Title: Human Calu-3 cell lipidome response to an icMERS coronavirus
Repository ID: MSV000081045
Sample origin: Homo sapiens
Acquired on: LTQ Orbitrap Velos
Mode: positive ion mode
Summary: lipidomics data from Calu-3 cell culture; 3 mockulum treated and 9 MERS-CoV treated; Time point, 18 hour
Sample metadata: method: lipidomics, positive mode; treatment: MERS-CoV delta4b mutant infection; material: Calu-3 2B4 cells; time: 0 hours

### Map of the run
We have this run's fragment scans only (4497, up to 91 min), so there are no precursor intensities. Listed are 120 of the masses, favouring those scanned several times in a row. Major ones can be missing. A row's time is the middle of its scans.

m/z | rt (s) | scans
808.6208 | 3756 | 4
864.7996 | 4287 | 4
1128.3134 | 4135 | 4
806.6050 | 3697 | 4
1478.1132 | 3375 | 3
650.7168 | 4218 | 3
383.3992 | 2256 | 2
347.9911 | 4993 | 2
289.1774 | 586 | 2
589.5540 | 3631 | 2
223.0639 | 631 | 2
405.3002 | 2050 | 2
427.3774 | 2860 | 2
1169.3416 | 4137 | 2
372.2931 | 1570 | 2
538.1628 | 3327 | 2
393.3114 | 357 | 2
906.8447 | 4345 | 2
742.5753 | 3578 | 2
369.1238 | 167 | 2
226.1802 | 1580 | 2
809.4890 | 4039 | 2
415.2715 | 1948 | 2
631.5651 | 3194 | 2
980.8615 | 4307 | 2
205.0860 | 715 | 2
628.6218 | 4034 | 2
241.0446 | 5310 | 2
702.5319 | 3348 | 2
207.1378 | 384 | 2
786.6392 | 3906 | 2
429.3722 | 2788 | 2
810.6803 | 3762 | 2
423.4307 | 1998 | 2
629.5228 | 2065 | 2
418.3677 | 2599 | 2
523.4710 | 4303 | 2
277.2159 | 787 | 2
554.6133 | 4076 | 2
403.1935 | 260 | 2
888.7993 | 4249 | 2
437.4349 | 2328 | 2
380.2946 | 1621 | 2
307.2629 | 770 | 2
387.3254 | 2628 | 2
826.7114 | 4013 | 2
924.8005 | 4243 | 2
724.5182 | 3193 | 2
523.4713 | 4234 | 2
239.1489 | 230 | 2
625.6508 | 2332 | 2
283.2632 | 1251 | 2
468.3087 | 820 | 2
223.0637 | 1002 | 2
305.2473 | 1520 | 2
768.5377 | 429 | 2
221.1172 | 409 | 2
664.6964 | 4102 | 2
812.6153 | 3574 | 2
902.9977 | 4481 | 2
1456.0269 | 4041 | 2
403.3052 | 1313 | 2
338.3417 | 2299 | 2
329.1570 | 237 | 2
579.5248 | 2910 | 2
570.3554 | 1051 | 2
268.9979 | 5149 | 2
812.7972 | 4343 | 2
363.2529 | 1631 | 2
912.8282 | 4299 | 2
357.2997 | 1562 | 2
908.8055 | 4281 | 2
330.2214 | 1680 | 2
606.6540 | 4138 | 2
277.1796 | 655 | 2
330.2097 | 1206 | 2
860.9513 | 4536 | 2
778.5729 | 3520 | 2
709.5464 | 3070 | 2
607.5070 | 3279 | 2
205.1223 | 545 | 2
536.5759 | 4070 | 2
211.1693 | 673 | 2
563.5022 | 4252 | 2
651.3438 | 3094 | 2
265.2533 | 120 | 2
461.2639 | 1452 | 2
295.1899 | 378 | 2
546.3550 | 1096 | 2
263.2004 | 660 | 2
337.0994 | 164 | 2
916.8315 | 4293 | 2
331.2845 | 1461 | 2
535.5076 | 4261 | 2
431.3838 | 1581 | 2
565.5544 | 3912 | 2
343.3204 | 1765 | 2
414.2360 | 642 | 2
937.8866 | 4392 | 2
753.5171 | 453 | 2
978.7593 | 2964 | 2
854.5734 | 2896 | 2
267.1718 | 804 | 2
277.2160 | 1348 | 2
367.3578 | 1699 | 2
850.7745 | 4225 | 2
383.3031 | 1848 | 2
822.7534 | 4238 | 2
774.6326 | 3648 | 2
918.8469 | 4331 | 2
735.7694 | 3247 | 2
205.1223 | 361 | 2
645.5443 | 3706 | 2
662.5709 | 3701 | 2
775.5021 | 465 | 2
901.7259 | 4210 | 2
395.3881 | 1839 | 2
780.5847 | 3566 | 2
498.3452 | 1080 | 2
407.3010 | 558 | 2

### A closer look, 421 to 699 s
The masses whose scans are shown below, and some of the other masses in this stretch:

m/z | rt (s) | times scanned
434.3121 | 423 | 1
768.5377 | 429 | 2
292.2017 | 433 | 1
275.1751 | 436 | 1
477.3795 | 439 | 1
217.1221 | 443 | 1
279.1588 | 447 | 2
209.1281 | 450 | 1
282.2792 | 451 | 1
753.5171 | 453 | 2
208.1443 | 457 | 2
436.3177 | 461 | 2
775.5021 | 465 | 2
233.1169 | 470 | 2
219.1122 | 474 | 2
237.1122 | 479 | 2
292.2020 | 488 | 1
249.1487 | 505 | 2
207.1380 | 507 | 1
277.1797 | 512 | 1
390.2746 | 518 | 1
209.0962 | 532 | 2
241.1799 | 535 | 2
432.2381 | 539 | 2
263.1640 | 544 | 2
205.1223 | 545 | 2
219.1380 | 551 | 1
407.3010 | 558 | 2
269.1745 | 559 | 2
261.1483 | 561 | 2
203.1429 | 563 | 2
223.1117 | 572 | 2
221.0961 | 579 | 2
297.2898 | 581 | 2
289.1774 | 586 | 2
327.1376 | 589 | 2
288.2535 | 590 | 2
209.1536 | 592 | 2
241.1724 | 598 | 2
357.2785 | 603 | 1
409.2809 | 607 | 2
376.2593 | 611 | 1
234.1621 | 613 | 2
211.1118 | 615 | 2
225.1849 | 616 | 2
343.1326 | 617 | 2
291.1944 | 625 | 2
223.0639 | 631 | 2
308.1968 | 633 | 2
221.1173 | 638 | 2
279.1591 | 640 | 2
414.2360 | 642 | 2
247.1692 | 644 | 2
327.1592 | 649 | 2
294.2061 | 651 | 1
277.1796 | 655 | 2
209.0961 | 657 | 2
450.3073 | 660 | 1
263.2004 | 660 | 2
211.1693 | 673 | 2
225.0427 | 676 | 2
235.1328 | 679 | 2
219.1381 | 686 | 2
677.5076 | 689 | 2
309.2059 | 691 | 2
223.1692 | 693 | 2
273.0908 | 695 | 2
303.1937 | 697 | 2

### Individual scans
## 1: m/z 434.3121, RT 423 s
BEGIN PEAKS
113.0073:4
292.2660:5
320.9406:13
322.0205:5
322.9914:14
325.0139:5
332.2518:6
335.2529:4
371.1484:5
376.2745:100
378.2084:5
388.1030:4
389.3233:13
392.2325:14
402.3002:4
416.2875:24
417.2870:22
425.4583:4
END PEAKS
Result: Tentative composition C23H40N5O3+. This scan alone may not settle the call.

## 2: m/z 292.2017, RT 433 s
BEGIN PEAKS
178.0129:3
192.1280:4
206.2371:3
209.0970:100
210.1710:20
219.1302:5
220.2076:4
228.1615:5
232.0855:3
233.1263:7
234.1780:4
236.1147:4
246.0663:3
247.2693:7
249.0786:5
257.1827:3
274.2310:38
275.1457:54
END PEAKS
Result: Tentative composition C16H26N3O2+. This scan alone may not settle the call. Much of the strong signal is not assigned to this ion.

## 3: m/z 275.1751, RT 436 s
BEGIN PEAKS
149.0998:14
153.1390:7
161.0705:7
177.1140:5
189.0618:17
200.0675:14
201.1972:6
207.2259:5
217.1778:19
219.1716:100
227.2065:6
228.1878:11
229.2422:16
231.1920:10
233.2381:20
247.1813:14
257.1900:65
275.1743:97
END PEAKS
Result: Tentative composition C16H23N2O2+. This scan alone may not settle the call. Much of the strong signal is not assigned to this ion.

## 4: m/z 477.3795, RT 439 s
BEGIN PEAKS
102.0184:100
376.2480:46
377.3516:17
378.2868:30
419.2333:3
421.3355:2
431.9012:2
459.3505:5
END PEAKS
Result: Fragments with one fitting formula: 102.0184 C3H4NO3+. Ranked ion formulas (unconfirmed): C27H49N4O3+, score 0.31. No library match.

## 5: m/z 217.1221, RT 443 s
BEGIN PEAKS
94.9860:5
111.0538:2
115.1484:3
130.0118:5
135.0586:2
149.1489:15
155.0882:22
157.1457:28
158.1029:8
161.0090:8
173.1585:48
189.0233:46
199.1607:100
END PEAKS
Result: Tentative composition C14H17O2+. This scan alone may not settle the call. Much of the strong signal is not assigned to this ion.

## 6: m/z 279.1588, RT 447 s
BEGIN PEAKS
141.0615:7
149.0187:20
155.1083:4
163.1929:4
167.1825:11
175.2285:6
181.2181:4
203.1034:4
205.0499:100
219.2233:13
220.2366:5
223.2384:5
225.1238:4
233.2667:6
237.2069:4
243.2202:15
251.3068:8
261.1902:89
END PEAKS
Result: Tentative composition C16H23O4+. Much of the strong signal is not assigned to this ion.

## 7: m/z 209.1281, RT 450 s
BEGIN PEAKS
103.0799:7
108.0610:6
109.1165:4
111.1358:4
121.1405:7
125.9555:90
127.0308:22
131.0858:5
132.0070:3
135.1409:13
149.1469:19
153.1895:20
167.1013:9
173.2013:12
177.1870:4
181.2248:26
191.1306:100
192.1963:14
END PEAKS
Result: Fragments with one fitting formula: 131.0858 C10H11+. No formula scored well. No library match.

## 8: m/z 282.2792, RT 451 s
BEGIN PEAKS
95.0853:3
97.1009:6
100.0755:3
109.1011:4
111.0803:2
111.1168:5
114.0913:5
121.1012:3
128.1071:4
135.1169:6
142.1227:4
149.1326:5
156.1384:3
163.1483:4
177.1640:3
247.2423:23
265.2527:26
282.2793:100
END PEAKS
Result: A weak lead: FA 18:1 amide, C18H35NO, [M+H]+.
Assigned peaks:
282.2793 C18H36NO+ (precursor)
265.2527 C18H33O+ loss of NH3
247.2423 C18H31+ loss of H2O + NH3
156.1384 C9H18NO+ loss of C9H18
149.1326 C11H17+
142.1227 C8H16NO+ loss of C10H20
135.1169 C10H15+
128.1071 C7H14NO+ loss of C11H22
121.1012 C9H13+
114.0913 C6H12NO+ loss of C12H24
111.1168 C8H15+ loss of C10H21NO
111.0803 C7H11O+ loss of C11H25N
109.1011 C8H13+ loss of C10H23NO
100.0755 C5H10NO+ loss of C13H26
97.1009 C7H13+ loss of C11H23NO
95.0853 C7H11+ loss of C11H25NO

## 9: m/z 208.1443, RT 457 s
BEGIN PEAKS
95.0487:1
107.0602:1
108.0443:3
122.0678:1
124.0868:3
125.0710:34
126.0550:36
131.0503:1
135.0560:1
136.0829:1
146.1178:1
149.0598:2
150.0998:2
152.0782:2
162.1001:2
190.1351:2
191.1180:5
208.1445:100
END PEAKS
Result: Tentative composition C11H18N3O+.
Assigned peaks:
208.1445 C11H18N3O+ (precursor)
191.1180 C11H15N2O+ loss of NH3
135.0560 C7H7N2O+ loss of C4H11N
125.0710 C6H9N2O+ loss of C5H9N
124.0868 C6H10N3+ loss of C5H8O
108.0443 C6H6NO+ loss of C5H12N2
107.0602 C6H7N2+ loss of C5H11NO

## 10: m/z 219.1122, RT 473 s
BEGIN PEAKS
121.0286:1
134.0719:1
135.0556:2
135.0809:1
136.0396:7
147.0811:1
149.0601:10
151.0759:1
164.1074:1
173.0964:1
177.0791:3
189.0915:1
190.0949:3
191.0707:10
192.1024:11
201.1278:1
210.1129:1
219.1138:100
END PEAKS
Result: C12H15N2O2+; most likely C12H14N2O2 as [M+H]+. No structure assigned.
Assigned peaks:
219.1138 C12H15N2O2+ (precursor)
192.1024 C11H14NO2+ loss of HCN
177.0791 C10H11NO2+•
164.1074 C10H14NO+ loss of C2HNO
151.0759 C9H11O2+ loss of C3H4N2
149.0601 C9H9O2+ loss of C3H6N2
147.0811 C10H11O+ loss of C2H4N2O
136.0396 C7H6NO2+ loss of C5H9N
135.0809 C9H11O+ loss of C3H4N2O
135.0556 C7H7N2O+ loss of C5H8O
121.0286 C7H5O2+ loss of C5H10N2

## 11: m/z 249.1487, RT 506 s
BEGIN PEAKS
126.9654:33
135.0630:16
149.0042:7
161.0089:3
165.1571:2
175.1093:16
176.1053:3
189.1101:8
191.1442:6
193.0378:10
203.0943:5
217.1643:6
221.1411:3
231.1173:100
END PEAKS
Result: Composition C15H21O3+; not identified further. This scan alone may not settle the call. Much of the strong signal is not assigned to this ion.

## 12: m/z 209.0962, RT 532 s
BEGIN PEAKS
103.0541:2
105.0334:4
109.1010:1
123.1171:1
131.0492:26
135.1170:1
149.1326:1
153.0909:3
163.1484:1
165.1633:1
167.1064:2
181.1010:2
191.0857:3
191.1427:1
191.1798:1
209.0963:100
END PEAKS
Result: C15H13O+; most likely C15H12O as [M+H]+. No structure assigned.
Ranked candidates for C15H12O [M+H]+:
Chalcone, O=C(C=Cc1ccccc1)c1ccccc1 (0.48)
other (0.52)
Assigned peaks:
209.0963 C15H13O+ (precursor)
191.0857 C15H11+ loss of H2O
181.1010 C14H13+ loss of CO
131.0492 C9H7O+ loss of C6H6
105.0334 C7H5O+ loss of C8H8
103.0541 C8H7+ loss of C7H6O

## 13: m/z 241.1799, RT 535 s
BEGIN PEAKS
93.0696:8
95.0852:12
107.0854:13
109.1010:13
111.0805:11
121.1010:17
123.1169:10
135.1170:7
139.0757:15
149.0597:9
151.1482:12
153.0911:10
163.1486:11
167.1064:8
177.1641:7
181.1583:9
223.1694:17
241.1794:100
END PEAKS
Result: Composition C14H25O3+; not identified further.
Assigned peaks:
241.1794 C14H25O3+ (precursor)
223.1694 C14H23O2+ loss of H2O
181.1583 C12H21O+ loss of C2H4O2
177.1641 C13H21+ loss of CH2O2 + H2O
167.1064 C10H15O2+ loss of C4H10O
163.1486 C12H19+ loss of C2H6O3
153.0911 C9H13O2+ loss of C5H12O
151.1482 C11H19+ loss of C3H6O3
139.0757 C8H11O2+ loss of C6H14O
135.1170 C10H15+ loss of C4H10O3
123.1169 C9H15+ loss of C5H10O3
121.1010 C9H13+ loss of C5H12O3
111.0805 C7H11O+ loss of C7H14O2
109.1010 C8H13+ loss of C6H12O3
107.0854 C8H11+ loss of C6H14O3
95.0852 C7H11+ loss of C7H14O3
93.0696 C7H9+ loss of C7H16O3

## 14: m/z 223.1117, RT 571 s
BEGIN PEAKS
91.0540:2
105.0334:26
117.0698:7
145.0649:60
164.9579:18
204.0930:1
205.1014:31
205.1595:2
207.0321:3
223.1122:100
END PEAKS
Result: C16H15O+; most likely C16H14O as [M+H]+. No structure assigned.
Ranked candidates for C16H14O [M+H]+:
Dypnone, CC(=CC(=O)c1ccccc1)c1ccccc1 (0.27)
2-methyl-1,3-diphenylprop-2-en-1-one, CC(=Cc1ccccc1)C(=O)c1ccccc1 (0.04)
other (0.69)
Assigned peaks:
223.1122 C16H15O+ (precursor)
205.1014 C16H13+ loss of H2O
145.0649 C10H9O+ loss of C6H6
117.0698 C9H9+ loss of C7H6O
105.0334 C7H5O+ loss of C9H10

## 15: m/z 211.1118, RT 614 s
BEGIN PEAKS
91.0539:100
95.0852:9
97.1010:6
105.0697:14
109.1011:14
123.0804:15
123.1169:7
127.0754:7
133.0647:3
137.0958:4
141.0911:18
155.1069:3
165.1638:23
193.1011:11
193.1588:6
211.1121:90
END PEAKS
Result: Composition C15H15O+; not identified further. Class: Linear 1,3-diarylpropanoids.
Assigned peaks:
211.1121 C15H15O+ (precursor)
193.1011 C15H13+ loss of H2O
123.0804 C8H11O+ loss of C7H4
105.0697 C8H9+ loss of C7H6O
95.0852 C7H11+ loss of C8H4O
91.0539 C7H7+ loss of C8H8O

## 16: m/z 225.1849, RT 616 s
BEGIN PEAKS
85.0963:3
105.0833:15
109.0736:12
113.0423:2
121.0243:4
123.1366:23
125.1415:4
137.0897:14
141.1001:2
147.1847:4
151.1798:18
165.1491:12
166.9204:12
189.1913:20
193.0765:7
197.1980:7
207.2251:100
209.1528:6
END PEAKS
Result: Composition C14H25O2+; not identified further. This scan alone may not settle the call. Much of the strong signal is not assigned to this ion.

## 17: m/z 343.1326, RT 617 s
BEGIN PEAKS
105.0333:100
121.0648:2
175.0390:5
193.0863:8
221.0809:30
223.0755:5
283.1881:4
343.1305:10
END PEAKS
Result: Ranked ion formulas (unconfirmed): C20H20FO4+, score 0.16. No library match.

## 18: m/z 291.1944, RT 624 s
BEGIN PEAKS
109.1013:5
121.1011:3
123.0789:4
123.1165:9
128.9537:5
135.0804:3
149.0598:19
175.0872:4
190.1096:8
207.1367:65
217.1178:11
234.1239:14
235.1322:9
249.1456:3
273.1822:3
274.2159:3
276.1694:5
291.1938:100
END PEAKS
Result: Losses from the precursor: C4H8 to 235.1322. Fragments with one fitting formula: 123.1165 C9H15+, 121.1011 C9H13+, 109.1013 C8H13+. No formula scored well. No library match.

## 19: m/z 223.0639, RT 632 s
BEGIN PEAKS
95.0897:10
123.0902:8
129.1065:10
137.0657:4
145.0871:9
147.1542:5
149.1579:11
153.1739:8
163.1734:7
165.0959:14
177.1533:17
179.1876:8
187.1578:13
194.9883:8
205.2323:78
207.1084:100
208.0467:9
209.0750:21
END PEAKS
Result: Likely siloxane background ion. This scan alone may not settle the call.

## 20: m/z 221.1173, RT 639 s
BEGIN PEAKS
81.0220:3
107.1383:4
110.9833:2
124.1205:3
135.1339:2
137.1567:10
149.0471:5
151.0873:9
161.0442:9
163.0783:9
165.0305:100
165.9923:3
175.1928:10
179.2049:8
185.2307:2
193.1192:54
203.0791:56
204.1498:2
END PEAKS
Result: Composition C13H17O3+; not identified further. This scan alone may not settle the call. Much of the strong signal is not assigned to this ion.

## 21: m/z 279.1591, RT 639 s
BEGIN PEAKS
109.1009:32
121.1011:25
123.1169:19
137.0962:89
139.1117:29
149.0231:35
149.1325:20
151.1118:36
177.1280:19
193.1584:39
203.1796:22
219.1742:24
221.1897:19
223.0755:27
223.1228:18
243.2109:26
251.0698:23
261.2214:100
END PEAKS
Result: C16H23O4+; most likely C16H22O4 as [M+H]+. No structure assigned.
Ranked candidates for C16H22O4 [M+H]+:
Dibutyl phthalate, CCCCOC(=O)c1ccccc1C(=O)OCCCC (0.11)
Diisobutyl phthalate, CC(C)COC(=O)c1ccccc1C(=O)OCC(C)C (0.03)
other (0.86)
Assigned peaks:
193.1584 C13H21O+ loss of C3H2O3
177.1280 C12H17O+ loss of C4H6O3
151.1118 C10H15O+ loss of C6H8O3
149.1325 C11H17+ loss of C5H6O4
149.0231 C8H5O3+ loss of C8H18O
139.1117 C9H15O+ loss of C7H8O3
137.0962 C9H13O+ loss of C7H10O3
123.1169 C9H15+ loss of C7H8O4
121.1011 C9H13+ loss of C7H10O4
109.1009 C8H13+ loss of C8H10O4

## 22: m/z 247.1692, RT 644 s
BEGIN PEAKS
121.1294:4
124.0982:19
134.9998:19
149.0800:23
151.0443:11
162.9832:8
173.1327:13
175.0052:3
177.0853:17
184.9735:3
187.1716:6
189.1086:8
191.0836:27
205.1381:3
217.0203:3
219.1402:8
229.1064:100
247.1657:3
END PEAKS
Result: Composition C16H23O2+; not identified further. This scan alone may not settle the call. Much of the strong signal is not assigned to this ion.

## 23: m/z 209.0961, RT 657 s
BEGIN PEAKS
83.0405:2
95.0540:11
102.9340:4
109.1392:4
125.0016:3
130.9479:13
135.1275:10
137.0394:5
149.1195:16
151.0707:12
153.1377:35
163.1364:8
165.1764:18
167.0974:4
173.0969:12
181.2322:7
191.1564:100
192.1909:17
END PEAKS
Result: Composition C15H13O+; not identified further. This scan alone may not settle the call. Much of the strong signal is not assigned to this ion.

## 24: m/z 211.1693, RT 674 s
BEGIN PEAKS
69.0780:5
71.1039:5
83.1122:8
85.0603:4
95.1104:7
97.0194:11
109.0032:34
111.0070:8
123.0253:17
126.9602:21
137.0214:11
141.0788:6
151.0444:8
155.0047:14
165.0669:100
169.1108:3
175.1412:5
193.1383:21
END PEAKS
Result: Composition C13H23O2+; not identified further. This scan alone may not settle the call. Much of the strong signal is not assigned to this ion.

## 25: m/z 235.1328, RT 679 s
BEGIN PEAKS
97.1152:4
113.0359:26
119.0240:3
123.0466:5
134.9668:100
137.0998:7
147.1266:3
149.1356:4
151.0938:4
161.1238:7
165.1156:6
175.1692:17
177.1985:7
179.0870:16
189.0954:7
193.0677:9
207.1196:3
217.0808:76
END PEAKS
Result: Tentative composition C14H19O3+. Much of the strong signal is not assigned to this ion.

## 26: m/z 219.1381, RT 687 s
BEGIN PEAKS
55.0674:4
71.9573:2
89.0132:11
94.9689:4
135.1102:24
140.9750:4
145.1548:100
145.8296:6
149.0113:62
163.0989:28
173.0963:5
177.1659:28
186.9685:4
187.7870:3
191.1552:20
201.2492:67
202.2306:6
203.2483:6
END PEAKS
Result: Composition C14H19O2+; not identified further. This scan alone may not settle the call. Much of the strong signal is not assigned to this ion.

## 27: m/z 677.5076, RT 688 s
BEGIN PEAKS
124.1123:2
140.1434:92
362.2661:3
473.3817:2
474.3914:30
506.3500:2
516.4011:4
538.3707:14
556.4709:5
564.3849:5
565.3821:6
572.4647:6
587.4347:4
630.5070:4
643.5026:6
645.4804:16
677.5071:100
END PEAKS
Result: Losses from the precursor: CH4O to 645.4804. Fragments with one fitting formula: 140.1434 C9H18N+. Ranked ion formulas (unconfirmed): C37H70N2NaO7+, score 0.11. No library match.

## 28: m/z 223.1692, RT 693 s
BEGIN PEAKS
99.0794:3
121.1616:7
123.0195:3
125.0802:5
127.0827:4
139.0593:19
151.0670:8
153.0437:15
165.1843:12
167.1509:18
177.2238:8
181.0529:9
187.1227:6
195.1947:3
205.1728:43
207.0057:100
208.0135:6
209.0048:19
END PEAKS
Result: Composition C14H23O2+; not identified further. This scan alone may not settle the call. Much of the strong signal is not assigned to this ion.

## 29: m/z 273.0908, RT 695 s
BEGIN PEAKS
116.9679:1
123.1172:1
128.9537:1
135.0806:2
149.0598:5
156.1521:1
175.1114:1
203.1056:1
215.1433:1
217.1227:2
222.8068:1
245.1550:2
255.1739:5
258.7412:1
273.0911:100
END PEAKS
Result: Fragments with one fitting formula: 135.0806 C9H11O+, 123.1172 C9H15+. No formula scored well. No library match.

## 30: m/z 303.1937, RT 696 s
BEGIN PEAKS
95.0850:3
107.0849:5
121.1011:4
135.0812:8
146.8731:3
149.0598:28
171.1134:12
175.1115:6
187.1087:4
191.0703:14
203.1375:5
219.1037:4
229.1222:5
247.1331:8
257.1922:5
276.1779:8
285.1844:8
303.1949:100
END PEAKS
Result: Losses from the precursor: H2O to 285.1844. Fragments with one fitting formula: 121.1011 C9H13+, 107.0849 C8H11+, 95.0850 C7H11+. No formula scored well. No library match.

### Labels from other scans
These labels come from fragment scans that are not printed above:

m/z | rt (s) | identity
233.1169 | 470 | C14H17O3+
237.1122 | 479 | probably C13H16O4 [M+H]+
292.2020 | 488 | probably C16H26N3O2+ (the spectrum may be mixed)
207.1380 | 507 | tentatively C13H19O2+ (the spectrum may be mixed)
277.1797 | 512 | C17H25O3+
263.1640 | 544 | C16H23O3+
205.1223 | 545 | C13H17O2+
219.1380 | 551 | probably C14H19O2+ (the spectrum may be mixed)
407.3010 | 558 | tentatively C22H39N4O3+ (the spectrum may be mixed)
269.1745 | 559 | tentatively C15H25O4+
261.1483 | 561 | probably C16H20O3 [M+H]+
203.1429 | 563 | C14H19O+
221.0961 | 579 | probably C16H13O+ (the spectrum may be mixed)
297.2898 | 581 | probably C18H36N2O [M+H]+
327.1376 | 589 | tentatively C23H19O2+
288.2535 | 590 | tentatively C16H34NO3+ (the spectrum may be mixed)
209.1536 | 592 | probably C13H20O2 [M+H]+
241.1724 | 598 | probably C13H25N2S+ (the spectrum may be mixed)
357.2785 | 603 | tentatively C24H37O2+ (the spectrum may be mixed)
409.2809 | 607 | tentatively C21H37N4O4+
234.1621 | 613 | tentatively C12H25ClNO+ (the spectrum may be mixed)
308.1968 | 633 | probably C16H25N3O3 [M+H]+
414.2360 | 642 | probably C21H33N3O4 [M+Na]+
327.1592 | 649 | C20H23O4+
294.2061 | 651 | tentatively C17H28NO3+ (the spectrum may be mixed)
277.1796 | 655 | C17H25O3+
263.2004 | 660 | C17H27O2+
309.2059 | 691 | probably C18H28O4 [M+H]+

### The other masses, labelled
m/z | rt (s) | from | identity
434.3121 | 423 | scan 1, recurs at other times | tentatively C23H40N5O3+ (perhaps background, or a peak's tail)
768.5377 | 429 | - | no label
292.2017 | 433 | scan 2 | tentatively C16H26N3O2+ (the spectrum may be mixed)
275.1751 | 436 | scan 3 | tentatively C16H23N2O2+ (the spectrum may be mixed)
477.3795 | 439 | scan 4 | no label
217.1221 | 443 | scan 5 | tentatively C14H17O2+ (the spectrum may be mixed)
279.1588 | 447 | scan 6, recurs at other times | tentatively C16H23O4+ (the spectrum may be mixed) (perhaps background, or a peak's tail)
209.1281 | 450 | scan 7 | no label
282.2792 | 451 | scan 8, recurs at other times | tentatively FA 18:1 amide, C18H35NO [M+H]+, usually a lab contaminant (perhaps background, or a peak's tail)
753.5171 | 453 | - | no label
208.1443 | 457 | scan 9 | tentatively C11H18N3O+
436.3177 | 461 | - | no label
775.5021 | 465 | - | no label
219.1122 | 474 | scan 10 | probably C12H14N2O2 [M+H]+
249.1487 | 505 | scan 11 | probably C15H21O3+ (the spectrum may be mixed)
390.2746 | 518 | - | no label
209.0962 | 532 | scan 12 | probably C15H12O [M+H]+
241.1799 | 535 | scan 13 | C14H25O3+
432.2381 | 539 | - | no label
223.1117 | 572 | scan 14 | probably C16H14O [M+H]+
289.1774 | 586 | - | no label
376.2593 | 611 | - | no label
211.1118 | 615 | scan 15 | C15H15O+
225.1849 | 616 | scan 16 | probably C14H25O2+ (the spectrum may be mixed)
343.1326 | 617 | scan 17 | no label
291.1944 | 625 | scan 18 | no label
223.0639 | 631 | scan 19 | probably a siloxane background ion
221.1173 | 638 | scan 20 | probably C13H17O3+ (the spectrum may be mixed)
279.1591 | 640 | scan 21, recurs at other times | probably C16H22O4 [M+H]+ (perhaps background, or a peak's tail)
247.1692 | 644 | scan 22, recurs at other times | probably C16H23O2+ (the spectrum may be mixed) (perhaps background, or a peak's tail)
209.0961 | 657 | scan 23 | probably C15H13O+ (the spectrum may be mixed)
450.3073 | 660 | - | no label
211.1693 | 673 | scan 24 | probably C13H23O2+ (the spectrum may be mixed)
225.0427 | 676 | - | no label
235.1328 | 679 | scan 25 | tentatively C14H19O3+ (the spectrum may be mixed)
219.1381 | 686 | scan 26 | probably C14H19O2+ (the spectrum may be mixed)
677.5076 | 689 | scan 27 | no label
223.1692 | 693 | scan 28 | probably C14H23O2+ (the spectrum may be mixed)
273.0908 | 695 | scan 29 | no label
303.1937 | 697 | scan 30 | no label